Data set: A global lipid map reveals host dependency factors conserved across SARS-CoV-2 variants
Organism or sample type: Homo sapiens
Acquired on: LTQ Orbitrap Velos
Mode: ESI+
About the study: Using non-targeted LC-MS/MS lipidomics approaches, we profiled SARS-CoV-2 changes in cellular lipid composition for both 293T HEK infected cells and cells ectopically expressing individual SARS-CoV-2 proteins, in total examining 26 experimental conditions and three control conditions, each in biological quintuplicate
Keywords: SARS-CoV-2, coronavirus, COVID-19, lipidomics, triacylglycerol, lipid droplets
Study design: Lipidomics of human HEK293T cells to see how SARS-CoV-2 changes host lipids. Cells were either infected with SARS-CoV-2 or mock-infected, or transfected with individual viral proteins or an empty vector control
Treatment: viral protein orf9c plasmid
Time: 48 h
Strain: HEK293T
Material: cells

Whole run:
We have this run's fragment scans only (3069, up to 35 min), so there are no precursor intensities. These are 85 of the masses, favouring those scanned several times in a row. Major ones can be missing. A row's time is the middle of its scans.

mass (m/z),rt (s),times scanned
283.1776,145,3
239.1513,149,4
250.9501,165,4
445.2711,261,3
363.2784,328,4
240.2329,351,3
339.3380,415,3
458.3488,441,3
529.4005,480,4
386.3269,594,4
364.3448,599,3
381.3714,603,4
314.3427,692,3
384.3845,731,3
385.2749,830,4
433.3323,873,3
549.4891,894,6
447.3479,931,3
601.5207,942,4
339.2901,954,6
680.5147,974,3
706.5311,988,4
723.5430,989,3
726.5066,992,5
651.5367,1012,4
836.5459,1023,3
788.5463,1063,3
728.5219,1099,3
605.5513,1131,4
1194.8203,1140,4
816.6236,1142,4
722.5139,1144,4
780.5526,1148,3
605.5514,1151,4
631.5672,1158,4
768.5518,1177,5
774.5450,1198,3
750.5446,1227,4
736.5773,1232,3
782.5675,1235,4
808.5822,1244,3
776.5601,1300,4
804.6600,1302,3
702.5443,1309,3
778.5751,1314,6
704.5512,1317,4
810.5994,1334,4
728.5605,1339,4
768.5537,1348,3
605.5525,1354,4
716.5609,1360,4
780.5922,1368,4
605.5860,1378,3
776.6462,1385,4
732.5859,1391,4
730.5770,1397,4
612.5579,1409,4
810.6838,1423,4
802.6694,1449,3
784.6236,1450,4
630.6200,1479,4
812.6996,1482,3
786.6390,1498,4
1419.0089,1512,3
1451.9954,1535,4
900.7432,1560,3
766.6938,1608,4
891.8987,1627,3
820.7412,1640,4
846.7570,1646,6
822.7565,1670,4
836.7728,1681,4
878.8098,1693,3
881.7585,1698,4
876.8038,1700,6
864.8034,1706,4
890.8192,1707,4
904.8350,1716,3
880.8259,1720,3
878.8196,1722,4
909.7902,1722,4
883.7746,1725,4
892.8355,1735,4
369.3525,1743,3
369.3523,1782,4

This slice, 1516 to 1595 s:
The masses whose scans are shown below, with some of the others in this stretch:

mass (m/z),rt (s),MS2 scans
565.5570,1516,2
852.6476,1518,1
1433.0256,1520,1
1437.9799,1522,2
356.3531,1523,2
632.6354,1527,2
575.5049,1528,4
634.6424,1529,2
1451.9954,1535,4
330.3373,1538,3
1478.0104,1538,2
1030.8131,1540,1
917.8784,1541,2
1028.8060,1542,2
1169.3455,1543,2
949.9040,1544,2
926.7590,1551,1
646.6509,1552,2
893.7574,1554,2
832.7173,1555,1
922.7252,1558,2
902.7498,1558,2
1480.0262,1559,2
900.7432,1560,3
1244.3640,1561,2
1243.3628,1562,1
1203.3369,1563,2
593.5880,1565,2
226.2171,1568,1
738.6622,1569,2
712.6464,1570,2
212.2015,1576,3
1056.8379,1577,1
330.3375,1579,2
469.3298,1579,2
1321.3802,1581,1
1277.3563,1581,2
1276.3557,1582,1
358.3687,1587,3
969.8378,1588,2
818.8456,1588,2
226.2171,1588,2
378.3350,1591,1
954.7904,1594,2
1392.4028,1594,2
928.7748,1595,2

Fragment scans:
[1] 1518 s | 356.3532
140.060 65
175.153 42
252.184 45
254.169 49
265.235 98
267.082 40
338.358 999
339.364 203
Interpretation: Ion formula C22H46NO2+; adduct and structure open. Some main peaks are unassigned, so the spectrum may be mixed.

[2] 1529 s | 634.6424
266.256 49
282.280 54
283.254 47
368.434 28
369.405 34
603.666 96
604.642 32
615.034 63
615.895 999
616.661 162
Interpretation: Ion formula probably C42H82NO2+. The selected precursor is its M+2 isotope peak.

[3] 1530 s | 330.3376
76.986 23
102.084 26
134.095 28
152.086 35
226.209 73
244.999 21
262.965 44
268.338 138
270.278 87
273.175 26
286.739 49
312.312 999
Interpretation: Ion formula probably C20H44NO2+. Some main peaks are unassigned, so the spectrum may be mixed.

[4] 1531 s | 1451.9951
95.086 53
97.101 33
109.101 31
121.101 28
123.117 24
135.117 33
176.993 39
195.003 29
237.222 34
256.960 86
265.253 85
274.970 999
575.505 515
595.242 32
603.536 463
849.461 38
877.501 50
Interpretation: Likely formula C79H146O17P2 ([M+Na]+, ion C79H146NaO17P2+). (p = 0.79). Likely class: Glycerophospholipids.
Peak assignments: m/z 95.086 C7H11+ | m/z 256.960 C3H8NaO8P2+ | m/z 265.253 C18H33O+ | m/z 274.970 C3H10NaO9P2+

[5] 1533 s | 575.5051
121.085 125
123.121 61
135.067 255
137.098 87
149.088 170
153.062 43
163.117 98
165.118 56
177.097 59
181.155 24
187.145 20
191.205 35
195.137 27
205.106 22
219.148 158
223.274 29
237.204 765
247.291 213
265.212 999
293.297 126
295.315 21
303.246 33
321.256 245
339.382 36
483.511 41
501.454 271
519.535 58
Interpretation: Ion formula probably C37H67O4+. A better scan would help confirm this. Some main peaks are unassigned, so the spectrum may be mixed.

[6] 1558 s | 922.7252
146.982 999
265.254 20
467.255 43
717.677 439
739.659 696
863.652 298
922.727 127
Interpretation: Probably PC 44:1, C52H102NO8P, as [M+Na]+. This ion alone may not settle the call. (p = 0.74).
Peak assignments: m/z 146.982 C2H5NaO4P+ | m/z 467.255 C23H41NaO6P+ | m/z 863.652 C49H93NaO8P+ | m/z 922.727 C52H102NNaO8P+ precursor

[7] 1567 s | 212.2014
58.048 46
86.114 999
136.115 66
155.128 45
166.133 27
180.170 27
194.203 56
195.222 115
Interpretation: Ion formula probably C13H26NO+. Some main peaks are unassigned, so the spectrum may be mixed.

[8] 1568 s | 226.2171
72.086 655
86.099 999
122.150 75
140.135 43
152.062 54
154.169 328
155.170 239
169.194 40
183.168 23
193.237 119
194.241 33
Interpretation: Ion formula probably C14H28NO+. A better scan would help confirm this. Some main peaks are unassigned, so the spectrum may be mixed.

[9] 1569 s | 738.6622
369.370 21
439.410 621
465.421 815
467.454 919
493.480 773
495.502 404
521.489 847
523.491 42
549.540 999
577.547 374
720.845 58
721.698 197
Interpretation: Ion formula probably C45H88NO6+.

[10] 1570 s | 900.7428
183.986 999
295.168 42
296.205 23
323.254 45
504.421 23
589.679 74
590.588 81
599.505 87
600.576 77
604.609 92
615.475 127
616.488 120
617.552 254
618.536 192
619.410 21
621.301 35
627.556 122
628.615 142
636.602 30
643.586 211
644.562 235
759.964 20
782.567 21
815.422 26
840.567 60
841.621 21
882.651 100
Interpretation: This mass peaks at the same time as that of scan 6, and the two masses fit one molecule, C52H102NO8P, as [M+Na]+ there and [M+H]+ here. That would make the ion C52H103NO8P+.

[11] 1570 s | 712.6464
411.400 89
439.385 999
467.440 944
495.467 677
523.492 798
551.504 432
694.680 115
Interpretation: Ion formula C43H86NO6+; adduct and structure open.

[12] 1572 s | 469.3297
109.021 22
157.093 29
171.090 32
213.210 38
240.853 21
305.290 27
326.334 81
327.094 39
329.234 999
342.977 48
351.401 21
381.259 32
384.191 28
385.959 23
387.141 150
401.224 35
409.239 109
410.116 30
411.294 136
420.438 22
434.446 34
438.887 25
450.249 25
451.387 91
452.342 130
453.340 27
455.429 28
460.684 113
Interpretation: Ion formula probably C28H46NaO4+. A better scan would help confirm this. Some main peaks are unassigned, so the spectrum may be mixed.

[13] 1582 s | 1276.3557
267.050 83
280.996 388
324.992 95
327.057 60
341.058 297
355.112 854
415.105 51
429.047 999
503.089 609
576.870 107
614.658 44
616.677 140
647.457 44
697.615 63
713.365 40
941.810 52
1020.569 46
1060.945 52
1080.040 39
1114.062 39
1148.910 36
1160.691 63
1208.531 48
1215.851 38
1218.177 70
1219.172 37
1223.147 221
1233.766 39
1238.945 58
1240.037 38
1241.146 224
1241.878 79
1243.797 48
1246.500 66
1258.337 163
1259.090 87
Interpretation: Likely siloxane background ion. A better scan would help confirm this. (p = 0.93)

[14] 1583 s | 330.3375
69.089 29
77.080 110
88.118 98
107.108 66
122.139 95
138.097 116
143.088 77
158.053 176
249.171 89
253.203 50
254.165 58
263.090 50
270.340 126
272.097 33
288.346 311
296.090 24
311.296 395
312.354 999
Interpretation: Ion formula probably C20H44NO2+. Some main peaks are unassigned, so the spectrum may be mixed.

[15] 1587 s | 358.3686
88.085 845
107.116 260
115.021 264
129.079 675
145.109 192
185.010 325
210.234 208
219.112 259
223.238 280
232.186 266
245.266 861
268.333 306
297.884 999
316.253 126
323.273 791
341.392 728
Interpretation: Ion formula probably C22H48NO2+.

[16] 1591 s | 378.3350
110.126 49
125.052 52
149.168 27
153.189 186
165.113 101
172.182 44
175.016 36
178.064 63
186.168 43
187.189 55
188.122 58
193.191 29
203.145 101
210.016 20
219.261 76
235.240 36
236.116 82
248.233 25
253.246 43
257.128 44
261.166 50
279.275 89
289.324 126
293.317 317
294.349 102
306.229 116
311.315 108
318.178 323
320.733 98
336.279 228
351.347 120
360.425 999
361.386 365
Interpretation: Ion formula probably C22H45NNaO2+. This ion alone may not settle the call. Some main peaks are unassigned, so the spectrum may be mixed.

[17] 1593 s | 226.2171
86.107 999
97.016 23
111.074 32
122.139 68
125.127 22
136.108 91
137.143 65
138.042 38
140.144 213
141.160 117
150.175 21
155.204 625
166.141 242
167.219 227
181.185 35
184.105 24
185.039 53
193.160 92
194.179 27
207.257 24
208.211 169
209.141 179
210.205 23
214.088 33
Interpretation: Ion formula probably C14H28NO+. Some main peaks are unassigned, so the spectrum may be mixed.

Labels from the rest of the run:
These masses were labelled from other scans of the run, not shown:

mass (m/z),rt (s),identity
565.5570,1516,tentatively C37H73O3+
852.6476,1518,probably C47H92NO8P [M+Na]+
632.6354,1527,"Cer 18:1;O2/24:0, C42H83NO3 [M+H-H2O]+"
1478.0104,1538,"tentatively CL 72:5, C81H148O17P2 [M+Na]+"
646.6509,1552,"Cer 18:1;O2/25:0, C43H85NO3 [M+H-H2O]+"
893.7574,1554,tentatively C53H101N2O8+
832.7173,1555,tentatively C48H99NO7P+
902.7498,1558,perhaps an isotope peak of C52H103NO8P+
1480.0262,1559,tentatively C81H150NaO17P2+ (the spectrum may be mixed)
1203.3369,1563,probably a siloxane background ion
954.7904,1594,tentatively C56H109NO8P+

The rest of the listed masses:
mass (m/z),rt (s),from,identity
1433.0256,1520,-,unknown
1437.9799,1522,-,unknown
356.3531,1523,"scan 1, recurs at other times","probably C22H46NO2+ (the spectrum may be mixed) (perhaps background, or a peak's tail)"
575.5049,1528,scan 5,tentatively C37H67O4+ (the spectrum may be mixed)
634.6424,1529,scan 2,perhaps an isotope peak of C42H82NO2+
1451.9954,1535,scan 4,probably C79H146O17P2 [M+Na]+
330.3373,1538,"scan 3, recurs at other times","tentatively C20H44NO2+ (the spectrum may be mixed) (perhaps background, or a peak's tail)"
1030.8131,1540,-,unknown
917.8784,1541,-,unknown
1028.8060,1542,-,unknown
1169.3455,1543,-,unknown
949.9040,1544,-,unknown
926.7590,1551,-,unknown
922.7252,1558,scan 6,"likely PC 44:1, C52H102NO8P [M+Na]+"
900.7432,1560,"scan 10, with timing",probably [M+H]+ of the molecule that gives 922.7252 (likely PC 44:1)
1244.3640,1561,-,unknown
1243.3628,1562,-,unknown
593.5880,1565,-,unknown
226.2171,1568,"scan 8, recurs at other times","tentatively C14H28NO+ (the spectrum may be mixed) (perhaps background, or a peak's tail)"
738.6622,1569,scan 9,tentatively C45H88NO6+
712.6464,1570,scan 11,probably C43H86NO6+
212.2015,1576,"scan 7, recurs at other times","tentatively C13H26NO+ (the spectrum may be mixed) (perhaps background, or a peak's tail)"
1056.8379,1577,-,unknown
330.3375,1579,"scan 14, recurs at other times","tentatively C20H44NO2+ (the spectrum may be mixed) (perhaps background, or a peak's tail)"
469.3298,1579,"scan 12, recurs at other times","tentatively C28H46NaO4+ (the spectrum may be mixed) (perhaps background, or a peak's tail)"
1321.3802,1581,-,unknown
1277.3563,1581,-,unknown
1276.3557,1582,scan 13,probably a siloxane background ion
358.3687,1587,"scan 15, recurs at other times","tentatively C22H48NO2+ (perhaps background, or a peak's tail)"
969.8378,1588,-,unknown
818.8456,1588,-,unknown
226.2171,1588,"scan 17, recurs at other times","tentatively C14H28NO+ (the spectrum may be mixed) (perhaps background, or a peak's tail)"
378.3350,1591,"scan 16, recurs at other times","tentatively C22H45NNaO2+ (the spectrum may be mixed) (perhaps background, or a peak's tail)"
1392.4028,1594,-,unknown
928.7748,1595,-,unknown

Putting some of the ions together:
- At 1558 s, 2 masses probably come from one molecule, likely PC 44:1 (C52H102NO8P): 922.7252 [M+Na]+ and 900.7432 [M+H]+.